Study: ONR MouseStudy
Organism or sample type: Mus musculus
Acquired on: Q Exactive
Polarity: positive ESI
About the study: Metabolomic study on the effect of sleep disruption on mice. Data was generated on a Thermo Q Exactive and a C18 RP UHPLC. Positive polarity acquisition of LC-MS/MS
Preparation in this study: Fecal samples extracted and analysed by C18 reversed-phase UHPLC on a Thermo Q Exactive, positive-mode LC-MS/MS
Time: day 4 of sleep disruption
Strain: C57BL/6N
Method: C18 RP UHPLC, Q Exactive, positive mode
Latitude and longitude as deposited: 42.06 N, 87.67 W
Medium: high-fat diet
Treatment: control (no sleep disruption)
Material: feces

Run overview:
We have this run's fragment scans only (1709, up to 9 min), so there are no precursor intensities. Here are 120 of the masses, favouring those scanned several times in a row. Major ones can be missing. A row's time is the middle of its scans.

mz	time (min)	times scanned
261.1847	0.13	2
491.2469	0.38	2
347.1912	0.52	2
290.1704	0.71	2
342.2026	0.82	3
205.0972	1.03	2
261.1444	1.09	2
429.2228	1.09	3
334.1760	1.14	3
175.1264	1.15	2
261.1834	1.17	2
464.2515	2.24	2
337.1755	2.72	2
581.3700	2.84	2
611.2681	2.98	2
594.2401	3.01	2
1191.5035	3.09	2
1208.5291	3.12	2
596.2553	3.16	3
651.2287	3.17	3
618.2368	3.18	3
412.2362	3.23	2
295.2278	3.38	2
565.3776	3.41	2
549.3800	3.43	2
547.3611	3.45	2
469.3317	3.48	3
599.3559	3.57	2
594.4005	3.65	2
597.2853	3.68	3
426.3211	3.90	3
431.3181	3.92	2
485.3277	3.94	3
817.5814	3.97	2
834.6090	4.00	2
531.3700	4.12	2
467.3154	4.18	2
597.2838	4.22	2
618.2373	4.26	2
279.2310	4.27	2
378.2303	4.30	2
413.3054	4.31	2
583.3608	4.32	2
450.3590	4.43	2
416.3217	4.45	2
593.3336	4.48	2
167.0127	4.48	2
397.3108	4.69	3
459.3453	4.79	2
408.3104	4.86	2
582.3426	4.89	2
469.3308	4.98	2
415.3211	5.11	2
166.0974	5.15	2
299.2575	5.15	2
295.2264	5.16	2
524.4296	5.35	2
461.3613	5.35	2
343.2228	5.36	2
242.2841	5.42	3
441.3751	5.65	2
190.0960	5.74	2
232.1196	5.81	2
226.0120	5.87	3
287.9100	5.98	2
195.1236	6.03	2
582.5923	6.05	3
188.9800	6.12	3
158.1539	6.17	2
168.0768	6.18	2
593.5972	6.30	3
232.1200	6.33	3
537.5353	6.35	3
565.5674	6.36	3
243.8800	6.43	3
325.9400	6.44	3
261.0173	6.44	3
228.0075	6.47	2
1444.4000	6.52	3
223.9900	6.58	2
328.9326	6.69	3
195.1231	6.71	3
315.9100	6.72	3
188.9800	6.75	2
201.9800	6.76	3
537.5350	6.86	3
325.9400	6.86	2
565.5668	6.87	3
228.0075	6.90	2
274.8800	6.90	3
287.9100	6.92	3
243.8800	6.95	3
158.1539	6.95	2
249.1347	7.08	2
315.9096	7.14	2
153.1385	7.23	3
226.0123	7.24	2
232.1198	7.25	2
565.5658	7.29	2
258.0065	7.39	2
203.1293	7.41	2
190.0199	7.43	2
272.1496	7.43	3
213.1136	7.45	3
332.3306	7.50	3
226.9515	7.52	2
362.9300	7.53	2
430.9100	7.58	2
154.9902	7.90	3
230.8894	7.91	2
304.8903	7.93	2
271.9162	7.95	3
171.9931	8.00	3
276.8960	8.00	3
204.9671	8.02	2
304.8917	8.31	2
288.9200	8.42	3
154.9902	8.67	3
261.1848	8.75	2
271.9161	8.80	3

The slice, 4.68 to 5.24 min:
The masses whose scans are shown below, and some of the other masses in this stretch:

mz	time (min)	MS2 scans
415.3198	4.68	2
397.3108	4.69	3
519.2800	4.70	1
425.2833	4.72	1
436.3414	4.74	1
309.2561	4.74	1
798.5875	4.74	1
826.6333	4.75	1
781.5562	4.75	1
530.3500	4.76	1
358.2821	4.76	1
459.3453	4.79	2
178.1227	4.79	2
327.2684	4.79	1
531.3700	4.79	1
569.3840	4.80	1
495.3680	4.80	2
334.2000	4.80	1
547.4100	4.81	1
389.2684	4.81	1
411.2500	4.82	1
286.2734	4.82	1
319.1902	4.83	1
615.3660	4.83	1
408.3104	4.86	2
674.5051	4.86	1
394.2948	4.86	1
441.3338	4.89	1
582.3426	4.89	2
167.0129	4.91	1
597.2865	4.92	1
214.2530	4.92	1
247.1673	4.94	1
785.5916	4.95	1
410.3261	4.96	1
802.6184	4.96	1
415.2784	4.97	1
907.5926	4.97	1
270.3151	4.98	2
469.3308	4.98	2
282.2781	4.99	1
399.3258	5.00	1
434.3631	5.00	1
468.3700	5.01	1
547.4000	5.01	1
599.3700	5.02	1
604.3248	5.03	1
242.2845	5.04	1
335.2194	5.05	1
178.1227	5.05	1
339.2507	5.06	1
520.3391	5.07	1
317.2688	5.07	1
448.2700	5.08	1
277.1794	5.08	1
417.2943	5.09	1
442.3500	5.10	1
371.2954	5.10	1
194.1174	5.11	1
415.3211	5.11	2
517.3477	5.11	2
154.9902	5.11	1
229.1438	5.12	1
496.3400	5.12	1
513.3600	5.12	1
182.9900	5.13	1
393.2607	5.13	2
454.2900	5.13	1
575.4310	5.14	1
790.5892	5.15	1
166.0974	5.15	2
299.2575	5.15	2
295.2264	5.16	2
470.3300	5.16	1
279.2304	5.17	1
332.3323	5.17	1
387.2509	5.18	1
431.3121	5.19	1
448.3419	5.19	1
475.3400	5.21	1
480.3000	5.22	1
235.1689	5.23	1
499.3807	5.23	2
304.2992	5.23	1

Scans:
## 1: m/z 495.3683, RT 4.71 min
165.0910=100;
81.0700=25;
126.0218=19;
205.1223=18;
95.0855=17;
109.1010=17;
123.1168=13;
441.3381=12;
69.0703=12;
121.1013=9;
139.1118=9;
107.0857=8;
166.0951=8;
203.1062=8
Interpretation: Likely formula C29H50O6 ([M+H]+, ion C29H51O6+).
Assigned peaks: 69.0703 C5H9+; 81.0700 C6H9+; 95.0855 C7H11+; 107.0857 C8H11+; 109.1010 C8H13+; 121.1013 C9H13+; 123.1168 C9H15+; 139.1118 C9H15O+; 165.0910 C10H13O2+; 203.1062 C13H15O2+; 205.1223 C13H17O2+; 441.3381 C29H45O3+ loss of 3 H2O

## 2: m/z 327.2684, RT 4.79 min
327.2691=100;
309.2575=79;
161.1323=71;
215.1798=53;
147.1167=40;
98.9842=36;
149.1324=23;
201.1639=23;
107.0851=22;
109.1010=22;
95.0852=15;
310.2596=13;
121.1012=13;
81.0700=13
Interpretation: Ion formula C23H35O+; adduct and structure open. Likely class: Steroids and steroid derivatives.
Assigned peaks: 81.0700 C6H9+; 95.0852 C7H11+; 107.0851 C8H11+; 109.1010 C8H13+; 121.1012 C9H13+; 147.1167 C11H15+; 149.1324 C11H17+; 161.1323 C12H17+; 201.1639 C15H21+; 215.1798 C16H23+; 309.2575 C23H33+ loss of H2O; 327.2691 C23H35O+ (precursor)

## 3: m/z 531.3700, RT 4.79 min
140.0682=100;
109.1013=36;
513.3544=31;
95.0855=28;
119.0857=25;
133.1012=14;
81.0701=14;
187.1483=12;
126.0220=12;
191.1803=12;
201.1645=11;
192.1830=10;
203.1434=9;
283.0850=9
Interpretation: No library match. No confident formula. By mass alone: 133.1012 C10H13+, 119.0857 C9H11+, 109.1013 C8H13+, 95.0855 C7H11+, 81.0701 C6H9+.

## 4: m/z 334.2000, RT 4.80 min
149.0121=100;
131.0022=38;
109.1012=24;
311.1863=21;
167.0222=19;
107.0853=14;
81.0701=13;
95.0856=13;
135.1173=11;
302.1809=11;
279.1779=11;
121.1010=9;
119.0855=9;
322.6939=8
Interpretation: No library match. No confident formula. By mass alone: 135.1173 C10H15+, 121.1010 C9H13+, 119.0855 C9H11+, 109.1012 C8H13+, 107.0853 C8H11+, 95.0856 C7H11+, 81.0701 C6H9+.

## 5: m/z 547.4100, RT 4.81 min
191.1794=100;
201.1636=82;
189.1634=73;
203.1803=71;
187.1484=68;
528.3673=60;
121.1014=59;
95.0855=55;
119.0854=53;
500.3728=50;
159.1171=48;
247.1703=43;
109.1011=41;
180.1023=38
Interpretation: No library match. Ranked ion formulas (unconfirmed): C32H55N2O5+, score 0.25. By mass alone: 159.1171 C12H15+, 121.1014 C9H13+, 119.0854 C9H11+, 109.1011 C8H13+, 95.0855 C7H11+.

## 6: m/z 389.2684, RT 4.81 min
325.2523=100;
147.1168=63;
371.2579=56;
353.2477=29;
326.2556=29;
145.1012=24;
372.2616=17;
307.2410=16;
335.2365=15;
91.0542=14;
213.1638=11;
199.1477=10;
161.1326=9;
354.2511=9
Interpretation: Ion formula C24H37O4+; adduct and structure open.
Assigned peaks: 91.0542 C7H7+; 145.1012 C11H13+; 147.1168 C11H15+; 161.1326 C12H17+; 199.1477 C15H19+; 213.1638 C16H21+; 307.2410 C23H31+; 325.2523 C23H33O+ loss of CH2O2 + H2O; 335.2365 C24H31O+ loss of 3 H2O; 353.2477 C24H33O2+ loss of 2 H2O; 371.2579 C24H35O3+ loss of H2O

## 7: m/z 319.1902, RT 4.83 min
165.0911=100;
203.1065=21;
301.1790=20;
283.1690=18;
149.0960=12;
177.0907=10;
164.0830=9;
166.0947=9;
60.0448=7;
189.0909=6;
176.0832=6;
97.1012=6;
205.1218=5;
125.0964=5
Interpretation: Ion formula C19H27O4+; adduct and structure open.
Assigned peaks: 97.1012 C7H13+; 125.0964 C8H13O+; 149.0960 C10H13O+; 165.0911 C10H13O2+; 177.0907 C11H13O2+; 189.0909 C12H13O2+; 203.1065 C13H15O2+; 205.1218 C13H17O2+; 283.1690 C19H23O2+ loss of 2 H2O; 301.1790 C19H25O3+ loss of H2O

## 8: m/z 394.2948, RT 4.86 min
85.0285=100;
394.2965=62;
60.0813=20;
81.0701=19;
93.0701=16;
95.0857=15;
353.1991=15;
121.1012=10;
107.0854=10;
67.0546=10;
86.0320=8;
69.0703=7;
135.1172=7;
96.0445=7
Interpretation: Ion formula C23H40NO4+; adduct and structure open.
Assigned peaks: 60.0813 C3H10N+; 67.0546 C5H7+; 69.0703 C5H9+; 81.0701 C6H9+; 85.0285 C4H5O2+; 93.0701 C7H9+; 95.0857 C7H11+; 96.0445 C5H6NO+; 107.0854 C8H11+; 121.1012 C9H13+; 135.1172 C10H15+; 394.2965 C23H40NO4+ (precursor)

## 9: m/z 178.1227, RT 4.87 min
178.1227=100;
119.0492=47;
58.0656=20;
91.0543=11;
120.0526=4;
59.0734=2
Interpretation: Ion formula C11H16NO+; adduct and structure open.
Assigned peaks: 58.0656 C3H8N+; 91.0543 C7H7+ loss of C4H9NO; 119.0492 C8H7O+ loss of C3H9N; 178.1227 C11H16NO+ (precursor)
Candidates for C11H16NO [M]+, with the chance of each: (3-formylphenyl)methyl-trimethylazanium, C[N+](C)(C)Cc1cccc(C=O)c1 0.34; (2-formylphenyl)methyl-trimethylazanium, C[N+](C)(C)Cc1ccccc1C=O 0.27; trimethyl(phenacyl)azanium, C[N+](C)(C)CC(=O)c1ccccc1 0.16; (4-formylphenyl)methyl-trimethylazanium, C[N+](C)(C)Cc1ccc(C=O)cc1 0.04; none of these 0.19

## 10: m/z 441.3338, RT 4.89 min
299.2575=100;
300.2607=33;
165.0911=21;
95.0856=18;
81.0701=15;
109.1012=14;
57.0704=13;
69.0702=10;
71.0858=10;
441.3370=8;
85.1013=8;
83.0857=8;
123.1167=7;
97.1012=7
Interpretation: Ion formula C29H45O3+; adduct and structure open.
Assigned peaks: 57.0704 C4H9+; 69.0702 C5H9+; 71.0858 C5H11+; 81.0701 C6H9+; 83.0857 C6H11+; 85.1013 C6H13+; 95.0856 C7H11+; 97.1012 C7H13+; 109.1012 C8H13+; 123.1167 C9H15+; 165.0911 C10H13O2+; 299.2575 C18H35O3+; 441.3370 C29H45O3+ (precursor)

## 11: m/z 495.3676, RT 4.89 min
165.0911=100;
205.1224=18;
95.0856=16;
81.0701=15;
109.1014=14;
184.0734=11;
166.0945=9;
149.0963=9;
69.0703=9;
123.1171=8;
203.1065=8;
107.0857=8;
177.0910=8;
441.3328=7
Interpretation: Likely formula C29H50O6 ([M+H]+, ion C29H51O6+).
Assigned peaks: 69.0703 C5H9+; 81.0701 C6H9+; 95.0856 C7H11+; 107.0857 C8H11+; 109.1014 C8H13+; 123.1171 C9H15+; 149.0963 C10H13O+; 165.0911 C10H13O2+; 177.0910 C11H13O2+; 203.1065 C13H15O2+; 205.1224 C13H17O2+

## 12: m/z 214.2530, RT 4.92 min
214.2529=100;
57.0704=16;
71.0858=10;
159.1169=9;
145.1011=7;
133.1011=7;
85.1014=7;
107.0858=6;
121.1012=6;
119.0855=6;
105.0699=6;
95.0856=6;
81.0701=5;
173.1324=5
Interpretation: Likely formula C14H31N ([M+H]+, ion C14H32N+).

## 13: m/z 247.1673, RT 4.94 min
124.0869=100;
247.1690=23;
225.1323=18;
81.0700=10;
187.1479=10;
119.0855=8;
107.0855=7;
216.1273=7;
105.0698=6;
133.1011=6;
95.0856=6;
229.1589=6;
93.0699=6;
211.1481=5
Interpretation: The ion at 124.0869 would be the monomer if this is a proton-bound dimer. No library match. No confident formula. By mass alone: 133.1011 C10H13+, 119.0855 C9H11+, 107.0855 C8H11+, 105.0698 C8H9+, 95.0856 C7H11+, 93.0699 C7H9+, 81.0700 C6H9+.

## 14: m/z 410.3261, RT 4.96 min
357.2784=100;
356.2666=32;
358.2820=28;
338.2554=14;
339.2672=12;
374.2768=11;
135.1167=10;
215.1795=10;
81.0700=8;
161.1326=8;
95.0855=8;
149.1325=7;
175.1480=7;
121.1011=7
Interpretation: Likely Deoxycholic acid, CC(CCC(=O)O)C1CCC2C3CCC4CC(O)CCC4(C)C3CC(O)C12C or a close isomer (C24H40O4, [M+NH4]+).
Assigned peaks: 81.0700 C6H9+; 95.0855 C7H11+; 121.1011 C9H13+; 135.1167 C10H15+; 149.1325 C11H17+; 161.1326 C12H17+; 175.1480 C13H19+; 215.1795 C16H23+; 339.2672 C24H35O+; 357.2784 C24H37O2+ loss of 2 H2O + NH3
Candidates for C24H40O4 [M+NH4]+, with the chance of each: Deoxycholic acid, CC(CCC(=O)O)C1CCC2C3CCC4CC(O)CCC4(C)C3CC(O)C12C 0.41; Hyodeoxycholic acid, CC(CCC(=O)O)C1CCC2C3CC(O)C4CC(O)CCC4(C)C3CCC12C 0.08; ChenoDeoxyCholic acid, CC(CCC(=O)O)C1CCC2C3C(O)CC4CC(O)CCC4(C)C3CCC12C 0.08; CC(CCC(=O)O)C1CCC2C3CCC4CC(O)CCC4(C)C3C(O)CC12C 0.04; 11beta,12beta-Dihydroxy-5beta-cholan-24-oic Acid, CC(CCC(=O)O)C1CCC2C3CCC4CCCCC4(C)C3C(O)C(O)C12C 0.04; none of these 0.35

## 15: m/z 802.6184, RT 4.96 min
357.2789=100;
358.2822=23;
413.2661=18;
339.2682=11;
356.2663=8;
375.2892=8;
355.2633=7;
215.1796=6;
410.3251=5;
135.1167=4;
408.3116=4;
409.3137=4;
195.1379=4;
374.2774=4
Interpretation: Elutes with scan 14, and together they fit one molecule, C24H40O4, as [M+NH4]+ there and [2M+NH4]+ here. The ion is then C48H84NO8+.
Assigned peaks: 135.1167 C10H15+; 195.1379 C12H19O2+; 215.1796 C16H23+; 339.2682 C24H35O+; 355.2633 C24H35O2+; 357.2789 C24H37O2+; 375.2892 C24H39O3+; 408.3116 C24H42NO4+; 409.3137 C21H45O7+; 410.3251 C24H44NO4+; 413.2661 C26H37O4+

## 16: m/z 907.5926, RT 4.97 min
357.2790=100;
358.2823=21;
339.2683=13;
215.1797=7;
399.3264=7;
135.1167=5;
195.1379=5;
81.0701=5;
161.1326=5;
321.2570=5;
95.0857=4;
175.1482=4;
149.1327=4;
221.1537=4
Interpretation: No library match. No confident formula. By mass alone: 135.1167 C10H15+, 81.0701 C6H9+.

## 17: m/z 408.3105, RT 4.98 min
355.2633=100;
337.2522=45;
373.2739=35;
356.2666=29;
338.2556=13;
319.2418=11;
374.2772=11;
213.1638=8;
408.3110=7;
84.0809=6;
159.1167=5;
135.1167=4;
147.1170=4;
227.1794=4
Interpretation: Ion formula C24H42NO4+; adduct and structure open.
Assigned peaks: 135.1167 C10H15+; 147.1170 C11H15+; 159.1167 C12H15+; 213.1638 C16H21+; 319.2418 C24H31+; 337.2522 C24H33O+; 355.2633 C24H35O2+ loss of 2 H2O + NH3; 373.2739 C24H37O3+ loss of H2O + NH3; 408.3110 C24H42NO4+ (precursor)

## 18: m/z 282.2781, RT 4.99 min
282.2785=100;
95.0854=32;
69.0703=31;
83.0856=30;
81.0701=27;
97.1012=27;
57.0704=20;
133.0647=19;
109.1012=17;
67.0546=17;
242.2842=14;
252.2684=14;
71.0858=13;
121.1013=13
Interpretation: Ion formula C18H36NO+; adduct and structure open.
Assigned peaks: 57.0704 C4H9+; 67.0546 C5H7+; 69.0703 C5H9+; 71.0858 C5H11+; 81.0701 C6H9+; 83.0856 C6H11+; 95.0854 C7H11+; 97.1012 C7H13+; 109.1012 C8H13+; 121.1013 C9H13+; 252.2684 C17H34N+ loss of CH2O; 282.2785 C18H36NO+ (precursor)

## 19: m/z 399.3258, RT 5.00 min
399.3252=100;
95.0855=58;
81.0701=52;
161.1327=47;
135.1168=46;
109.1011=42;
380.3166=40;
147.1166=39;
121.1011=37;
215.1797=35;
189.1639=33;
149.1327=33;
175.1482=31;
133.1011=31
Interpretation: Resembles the [M+H-2H2O]+ spectrum of ChenoDeoxyCholic acid (CC(CCC(=O)O)C1CCC2C3C(O)CC4CC(O)CCC4(C)C3CCC12C, m/z 357.2788); the precursor differs by +C3H6. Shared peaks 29, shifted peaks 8. Ion formula C27H43O2+. The link is tentative.
Assigned peaks: 81.0701 C6H9+; 95.0855 C7H11+; 109.1011 C8H13+; 121.1011 C9H13+; 133.1011 C10H13+; 135.1168 C10H15+; 147.1166 C11H15+; 149.1327 C11H17+; 161.1327 C12H17+; 175.1482 C13H19+; 189.1639 C14H21+; 215.1797 C16H23+; 399.3252 C27H43O2+ (precursor)

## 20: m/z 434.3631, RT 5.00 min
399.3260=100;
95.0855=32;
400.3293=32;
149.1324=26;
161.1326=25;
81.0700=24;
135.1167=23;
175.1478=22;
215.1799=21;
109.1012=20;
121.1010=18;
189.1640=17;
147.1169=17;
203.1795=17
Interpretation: Ion formula C27H48NO3+; adduct and structure open. Likely class: Steroids and steroid derivatives.
Assigned peaks: 81.0700 C6H9+; 95.0855 C7H11+; 109.1012 C8H13+; 121.1010 C9H13+; 135.1167 C10H15+; 147.1169 C11H15+; 149.1324 C11H17+; 161.1326 C12H17+; 175.1478 C13H19+; 189.1640 C14H21+; 203.1795 C15H23+; 215.1799 C16H23+; 399.3260 C27H43O2+ loss of H2O + NH3

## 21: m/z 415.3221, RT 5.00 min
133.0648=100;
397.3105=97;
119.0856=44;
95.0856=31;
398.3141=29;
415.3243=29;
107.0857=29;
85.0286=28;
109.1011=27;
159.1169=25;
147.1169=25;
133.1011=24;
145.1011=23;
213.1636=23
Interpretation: Ion formula C27H43O3+; adduct and structure open.
Assigned peaks: 85.0286 C4H5O2+; 95.0856 C7H11+; 107.0857 C8H11+; 109.1011 C8H13+; 119.0856 C9H11+; 133.0648 C9H9O+; 133.1011 C10H13+; 145.1011 C11H13+; 147.1169 C11H15+; 159.1169 C12H15+; 213.1636 C16H21+; 397.3105 C27H41O2+ loss of H2O; 415.3243 C27H43O3+ (precursor)

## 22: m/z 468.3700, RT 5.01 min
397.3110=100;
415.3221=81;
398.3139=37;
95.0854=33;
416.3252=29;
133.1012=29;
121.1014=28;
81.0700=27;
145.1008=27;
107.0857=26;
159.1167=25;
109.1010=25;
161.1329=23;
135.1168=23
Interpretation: trihydroxycholestanoic acid, CC(CCCC(C)C1CCC2C3C(O)CC4CC(O)CCC4(C)C3CC(O)C12C)C(=O)O or a close isomer (C27H46O5, [M+NH4]+).
Assigned peaks: 81.0700 C6H9+; 95.0854 C7H11+; 107.0857 C8H11+; 109.1010 C8H13+; 121.1014 C9H13+; 133.1012 C10H13+; 135.1168 C10H15+; 145.1008 C11H13+; 159.1167 C12H15+; 161.1329 C12H17+; 397.3110 C27H41O2+; 415.3221 C27H43O3+ loss of 2 H2O + NH3
Candidates for C27H46O5 [M+NH4]+, with the chance of each: trihydroxycholestanoic acid, CC(CCCC(C)C1CCC2C3C(O)CC4CC(O)CCC4(C)C3CC(O)C12C)C(=O)O 0.43; CC(CCCC(C)C1CC(O)C2C3C(O)CC4CC(O)CCC4(C)C3CCC12C)C(=O)O 0.03; none of these 0.54

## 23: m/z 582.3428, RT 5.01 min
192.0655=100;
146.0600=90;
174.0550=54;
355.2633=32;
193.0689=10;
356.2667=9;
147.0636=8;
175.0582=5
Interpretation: Likely formula C34H47NO7 ([M+H]+, ion C34H48NO7+).
Assigned peaks: 146.0600 C9H8NO+; 174.0550 C10H8NO2+; 192.0655 C10H10NO3+; 355.2633 C24H35O2+
Candidates for C34H47NO7 [M+H]+, with the chance of each: CC(CCC(=O)O)C1CCC2C3C(O)CC4CC(OC(=O)CC5C(=O)Nc6ccccc65)CCC4(C)C3CC(O)C12C (in silico) 0.17; none of these 0.83

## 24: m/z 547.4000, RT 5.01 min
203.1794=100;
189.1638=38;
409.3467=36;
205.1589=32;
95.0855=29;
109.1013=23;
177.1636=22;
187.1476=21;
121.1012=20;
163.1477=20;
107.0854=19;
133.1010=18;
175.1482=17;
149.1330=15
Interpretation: Likely formula C33H54O6 ([M+H]+, ion C33H55O6+).
Assigned peaks: 95.0855 C7H11+; 107.0854 C8H11+; 109.1013 C8H13+; 121.1012 C9H13+; 133.1010 C10H13+; 149.1330 C11H17+; 163.1477 C12H19+; 175.1482 C13H19+; 177.1636 C13H21+; 187.1476 C14H19+; 189.1638 C14H21+; 203.1794 C15H23+; 205.1589 C14H21O+; 409.3467 C29H45O+
Candidates for C33H54O6 [M+H]+, with the chance of each: CC1(C)CCC2(C(=O)OCC(O)CO)CCC3(C)C(=CCC4C5(C)CC(O)C(O)C(C)(C)C5CCC43C)C2C1 (in silico) 0.08; CC1CCC2(C(=O)OCC(O)CO)CCC3(C)C(=CCC4C5(C)CC(O)C(O)C(C)(C)C5CCC43C)C2C1C (in silico) 0.06; none of these 0.86

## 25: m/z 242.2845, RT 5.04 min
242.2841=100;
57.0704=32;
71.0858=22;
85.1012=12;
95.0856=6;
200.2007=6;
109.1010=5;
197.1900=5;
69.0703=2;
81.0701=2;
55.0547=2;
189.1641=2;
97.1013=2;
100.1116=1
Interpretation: Ion formula C16H36N+; adduct and structure open. Likely class: Organonitrogen compounds.
Assigned peaks: 55.0547 C4H7+; 57.0704 C4H9+; 69.0703 C5H9+; 71.0858 C5H11+; 85.1012 C6H13+; 97.1013 C7H13+; 100.1116 C6H14N+; 242.2841 C16H36N+ (precursor)

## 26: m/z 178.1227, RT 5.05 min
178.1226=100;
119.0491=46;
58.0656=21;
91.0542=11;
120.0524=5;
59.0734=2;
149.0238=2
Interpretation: Ion formula C11H16NO+; adduct and structure open.
Assigned peaks: 58.0656 C3H8N+; 91.0542 C7H7+ loss of C4H9NO; 119.0491 C8H7O+ loss of C3H9N; 178.1226 C11H16NO+ (precursor)
Candidates for C11H16NO [M]+, with the chance of each: (3-formylphenyl)methyl-trimethylazanium, C[N+](C)(C)Cc1cccc(C=O)c1 0.34; (2-formylphenyl)methyl-trimethylazanium, C[N+](C)(C)Cc1ccccc1C=O 0.27; trimethyl(phenacyl)azanium, C[N+](C)(C)CC(=O)c1ccccc1 0.16; (4-formylphenyl)methyl-trimethylazanium, C[N+](C)(C)Cc1ccc(C=O)cc1 0.04; none of these 0.19

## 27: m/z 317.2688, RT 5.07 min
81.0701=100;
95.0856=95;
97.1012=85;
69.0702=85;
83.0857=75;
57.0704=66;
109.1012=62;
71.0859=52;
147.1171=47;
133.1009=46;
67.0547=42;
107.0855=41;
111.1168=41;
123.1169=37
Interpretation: C18H36O4, [M+H]+: 9,10-Dihydroxystearic acid or an isomer (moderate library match). C(CCCCCCC(O)C(O)CCCCCCCC)C(=O)O Shorthand FA 18:0;O2. Branching and double-bond position are not determined by this spectrum.
Assigned peaks: 57.0704 C4H9+; 67.0547 C5H7+; 69.0702 C5H9+; 71.0859 C5H11+; 81.0701 C6H9+; 83.0857 C6H11+; 95.0856 C7H11+; 97.1012 C7H13+; 109.1012 C8H13+

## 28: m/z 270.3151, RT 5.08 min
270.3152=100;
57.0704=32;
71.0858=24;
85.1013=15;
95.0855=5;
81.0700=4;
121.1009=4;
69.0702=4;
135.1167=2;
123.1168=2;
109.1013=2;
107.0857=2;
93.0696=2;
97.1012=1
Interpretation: Ion formula C18H40N+; adduct and structure open. Likely class: Organonitrogen compounds. May be an in-source fragment.
Assigned peaks: 57.0704 C4H9+; 69.0702 C5H9+; 71.0858 C5H11+; 85.1013 C6H13+; 97.1012 C7H13+; 270.3152 C18H40N+ (precursor)

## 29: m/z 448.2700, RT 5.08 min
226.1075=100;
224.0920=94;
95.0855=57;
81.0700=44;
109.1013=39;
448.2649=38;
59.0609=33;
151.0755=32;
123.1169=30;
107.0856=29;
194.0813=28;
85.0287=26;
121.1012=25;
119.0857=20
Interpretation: Ion formula C25H38NO6+; adduct and structure open.
Assigned peaks: 81.0700 C6H9+; 85.0287 C4H5O2+; 95.0855 C7H11+; 107.0856 C8H11+; 109.1013 C8H13+; 119.0857 C9H11+; 121.1012 C9H13+; 123.1169 C9H15+; 151.0755 C9H11O2+; 194.0813 C10H12NO3+; 224.0920 C11H14NO4+; 226.1075 C11H16NO4+; 448.2649 C25H38NO6+ (precursor)

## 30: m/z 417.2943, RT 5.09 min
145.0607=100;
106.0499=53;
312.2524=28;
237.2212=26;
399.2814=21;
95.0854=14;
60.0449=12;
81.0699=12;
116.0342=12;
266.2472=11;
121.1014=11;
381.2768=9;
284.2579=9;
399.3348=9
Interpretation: Likely formula C21H40N2O6 ([M+H]+, ion C21H41N2O6+). A better scan would help confirm this.
Assigned peaks: 60.0449 C2H6NO+; 81.0699 C6H9+; 95.0854 C7H11+; 106.0499 C3H8NO3+; 116.0342 C4H6NO3+; 121.1014 C9H13+; 145.0607 C5H9N2O3+; 237.2212 C16H29O+; 266.2472 C17H32NO+; 284.2579 C17H34NO2+; 312.2524 C18H34NO3+; 381.2768 C21H37N2O4+ loss of 2 H2O
Candidates for C21H40N2O6 [M+H]+, with the chance of each: CCCCCCCCCCCCCC(O)CC(=O)NCC(=O)NC(CO)C(=O)O (in silico) 0.11; CC(C)CCCCCCCCCCC(O)CC(=O)NCC(=O)NC(CO)C(=O)O (in silico) 0.04; none of these 0.85

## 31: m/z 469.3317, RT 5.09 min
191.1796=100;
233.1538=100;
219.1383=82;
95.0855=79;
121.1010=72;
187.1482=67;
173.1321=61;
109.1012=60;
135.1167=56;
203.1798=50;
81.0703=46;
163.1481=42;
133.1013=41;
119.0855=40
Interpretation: Ion formula C30H45O4+; adduct and structure open.
Assigned peaks: 81.0703 C6H9+; 95.0855 C7H11+; 109.1012 C8H13+; 119.0855 C9H11+; 121.1010 C9H13+; 133.1013 C10H13+; 135.1167 C10H15+; 163.1481 C12H19+; 173.1321 C13H17+; 187.1482 C14H19+; 191.1796 C14H23+; 203.1798 C15H23+; 219.1383 C14H19O2+; 233.1538 C15H21O2+

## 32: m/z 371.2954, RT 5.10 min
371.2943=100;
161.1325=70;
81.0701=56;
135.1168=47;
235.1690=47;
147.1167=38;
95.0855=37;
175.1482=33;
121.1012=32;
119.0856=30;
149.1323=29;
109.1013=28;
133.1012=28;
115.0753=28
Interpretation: Ion formula C25H39O2+; adduct and structure open. Likely class: Steroids and steroid derivatives.
Assigned peaks: 81.0701 C6H9+; 95.0855 C7H11+; 109.1013 C8H13+; 115.0753 C6H11O2+; 119.0856 C9H11+; 121.1012 C9H13+; 133.1012 C10H13+; 135.1168 C10H15+; 147.1167 C11H15+; 149.1323 C11H17+; 161.1325 C12H17+; 175.1482 C13H19+; 235.1690 C15H23O2+; 371.2943 C25H39O2+ (precursor)

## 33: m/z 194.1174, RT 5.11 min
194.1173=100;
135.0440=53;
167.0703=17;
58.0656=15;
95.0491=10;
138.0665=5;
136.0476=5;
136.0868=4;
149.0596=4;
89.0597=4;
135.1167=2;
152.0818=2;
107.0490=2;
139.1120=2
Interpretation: Ion formula C11H16NO2+; adduct and structure open.
Assigned peaks: 58.0656 C3H8N+; 95.0491 C6H7O+ loss of C5H9NO; 107.0490 C7H7O+ loss of C4H9NO; 135.0440 C8H7O2+ loss of C3H9N; 135.1167 C10H15+ loss of CHNO2; 139.1120 C9H15O+ loss of C2HNO; 149.0596 C9H9O2+ loss of C2H7N; 194.1173 C11H16NO2+ (precursor)

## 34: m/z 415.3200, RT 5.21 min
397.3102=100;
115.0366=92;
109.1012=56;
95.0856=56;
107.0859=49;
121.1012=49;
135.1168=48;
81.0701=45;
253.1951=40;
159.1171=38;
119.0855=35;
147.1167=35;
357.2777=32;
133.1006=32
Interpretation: Ion formula C27H43O3+; adduct and structure open. Likely class: Steroids and steroid derivatives.
Assigned peaks: 81.0701 C6H9+; 95.0856 C7H11+; 107.0859 C8H11+; 109.1012 C8H13+; 119.0855 C9H11+; 121.1012 C9H13+; 133.1006 C10H13+; 135.1168 C10H15+; 147.1167 C11H15+; 159.1171 C12H15+; 253.1951 C19H25+; 357.2777 C24H37O2+ loss of C3H6O; 397.3102 C27H41O2+ loss of H2O

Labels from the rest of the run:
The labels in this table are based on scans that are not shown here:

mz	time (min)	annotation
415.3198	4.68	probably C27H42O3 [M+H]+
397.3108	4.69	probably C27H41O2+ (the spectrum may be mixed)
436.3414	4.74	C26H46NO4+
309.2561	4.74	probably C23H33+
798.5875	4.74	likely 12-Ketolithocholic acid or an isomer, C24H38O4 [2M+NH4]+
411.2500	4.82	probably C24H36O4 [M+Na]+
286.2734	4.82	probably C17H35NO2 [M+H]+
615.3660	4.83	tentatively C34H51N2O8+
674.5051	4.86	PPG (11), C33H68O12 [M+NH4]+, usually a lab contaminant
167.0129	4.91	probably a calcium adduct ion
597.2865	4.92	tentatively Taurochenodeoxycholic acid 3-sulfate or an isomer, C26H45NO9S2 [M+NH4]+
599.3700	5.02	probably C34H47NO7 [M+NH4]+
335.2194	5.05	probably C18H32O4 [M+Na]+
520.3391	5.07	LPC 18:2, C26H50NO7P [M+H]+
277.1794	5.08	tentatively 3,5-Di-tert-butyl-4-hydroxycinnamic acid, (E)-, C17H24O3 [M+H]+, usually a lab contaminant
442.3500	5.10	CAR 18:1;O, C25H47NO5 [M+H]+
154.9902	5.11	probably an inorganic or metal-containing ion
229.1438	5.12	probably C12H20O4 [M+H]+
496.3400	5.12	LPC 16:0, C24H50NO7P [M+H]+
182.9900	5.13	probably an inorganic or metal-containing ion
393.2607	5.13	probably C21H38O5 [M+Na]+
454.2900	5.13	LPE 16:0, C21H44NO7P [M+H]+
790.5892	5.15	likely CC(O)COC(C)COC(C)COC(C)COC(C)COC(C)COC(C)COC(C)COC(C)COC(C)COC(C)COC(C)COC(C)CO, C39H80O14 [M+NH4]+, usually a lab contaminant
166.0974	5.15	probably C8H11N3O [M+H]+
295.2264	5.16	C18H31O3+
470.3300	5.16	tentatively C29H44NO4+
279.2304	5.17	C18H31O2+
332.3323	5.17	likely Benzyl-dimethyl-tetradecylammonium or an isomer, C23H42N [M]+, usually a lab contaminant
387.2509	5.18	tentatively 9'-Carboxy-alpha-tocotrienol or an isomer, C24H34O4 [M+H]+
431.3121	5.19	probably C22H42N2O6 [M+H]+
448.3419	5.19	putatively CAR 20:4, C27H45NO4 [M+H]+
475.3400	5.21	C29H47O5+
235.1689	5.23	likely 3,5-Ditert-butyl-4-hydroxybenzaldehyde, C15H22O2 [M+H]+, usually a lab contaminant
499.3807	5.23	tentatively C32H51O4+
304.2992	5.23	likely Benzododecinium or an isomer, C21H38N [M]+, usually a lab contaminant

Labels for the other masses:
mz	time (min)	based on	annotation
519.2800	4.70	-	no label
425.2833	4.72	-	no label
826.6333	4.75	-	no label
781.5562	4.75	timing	probably [2M+H]+ of the molecule that gives 798.5875 (likely 12-Ketolithocholic acid or an isomer)
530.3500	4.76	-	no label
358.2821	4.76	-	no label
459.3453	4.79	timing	probably [M+H-2H2O]+ of the molecule that gives 495.3680 (C29H50O6)
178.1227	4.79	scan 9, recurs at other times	C11H16NO+ (perhaps background, or a peak's tail)
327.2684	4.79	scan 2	C23H35O+
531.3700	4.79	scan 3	no label
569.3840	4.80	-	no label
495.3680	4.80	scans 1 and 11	probably C29H50O6 [M+H]+
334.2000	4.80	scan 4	no label
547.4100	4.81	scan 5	no label
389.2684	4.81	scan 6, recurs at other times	C24H37O4+ (perhaps background, or a peak's tail)
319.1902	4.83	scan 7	C19H27O4+
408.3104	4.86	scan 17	C24H42NO4+
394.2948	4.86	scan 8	C23H40NO4+
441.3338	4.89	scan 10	C29H45O3+
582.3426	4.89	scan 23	probably C34H47NO7 [M+H]+
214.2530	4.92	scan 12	probably C14H31N [M+H]+
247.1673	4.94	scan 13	no label
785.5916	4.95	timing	probably [2M+H]+ of the molecule that gives 410.3261 (likely Deoxycholic acid or an isomer)
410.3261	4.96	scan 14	likely Deoxycholic acid or an isomer, C24H40O4 [M+NH4]+
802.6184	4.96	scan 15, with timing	probably [2M+NH4]+ of the molecule that gives 410.3261 (likely Deoxycholic acid or an isomer)
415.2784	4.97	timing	probably [M+Na]+ of the molecule that gives 410.3261 (likely Deoxycholic acid or an isomer)
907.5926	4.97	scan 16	no label
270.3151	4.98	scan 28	C18H40N+
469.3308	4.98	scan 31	C30H45O4+
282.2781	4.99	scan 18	C18H36NO+
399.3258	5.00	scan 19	C27H43O2+
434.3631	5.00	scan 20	C27H48NO3+
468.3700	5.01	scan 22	trihydroxycholestanoic acid or an isomer, C27H46O5 [M+NH4]+
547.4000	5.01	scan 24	probably C33H54O6 [M+H]+
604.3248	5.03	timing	probably [M+Na]+ of the molecule that gives 599.3700 (C34H47NO7)
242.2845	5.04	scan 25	C16H36N+
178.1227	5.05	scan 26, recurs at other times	C11H16NO+ (perhaps background, or a peak's tail)
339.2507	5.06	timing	probably [M+Na]+ of the molecule that gives 317.2688 (tentatively 9,10-Dihydroxystearic acid or an isomer)
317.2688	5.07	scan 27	tentatively 9,10-Dihydroxystearic acid or an isomer, C18H36O4 [M+H]+
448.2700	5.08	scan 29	C25H38NO6+
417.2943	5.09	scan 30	probably C21H40N2O6 [M+H]+
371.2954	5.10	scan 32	C25H39O2+
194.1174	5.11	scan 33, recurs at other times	C11H16NO2+ (perhaps background, or a peak's tail)
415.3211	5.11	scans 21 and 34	C27H43O3+
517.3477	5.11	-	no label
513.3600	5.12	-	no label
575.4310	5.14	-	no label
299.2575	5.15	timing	probably [M+H-H2O]+ of the molecule that gives 317.2688 (tentatively 9,10-Dihydroxystearic acid or an isomer)
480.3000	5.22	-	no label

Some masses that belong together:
- At 4.74 min, 2 masses probably come from one molecule, likely 12-Ketolithocholic acid or an isomer (C24H38O4): 798.5875 [2M+NH4]+ and 781.5562 [2M+H]+.
- At 4.80 min, 2 masses probably come from one molecule, C29H50O6: 495.3680 [M+H]+ and 459.3453 [M+H-2H2O]+.
- At 4.96 min, 4 masses probably come from one molecule, likely Deoxycholic acid or an isomer (C24H40O4): 410.3261 [M+NH4]+, 415.2784 [M+Na]+, 785.5916 [2M+H]+ and 802.6184 [2M+NH4]+.
- At 5.02 min, 2 masses probably come from one molecule, C34H47NO7: 599.3700 [M+NH4]+ and 604.3248 [M+Na]+.
- At 5.07 min, 3 masses probably come from one molecule, tentatively 9,10-Dihydroxystearic acid or an isomer (C18H36O4): 317.2688 [M+H]+, 339.2507 [M+Na]+ and 299.2575 [M+H-H2O]+.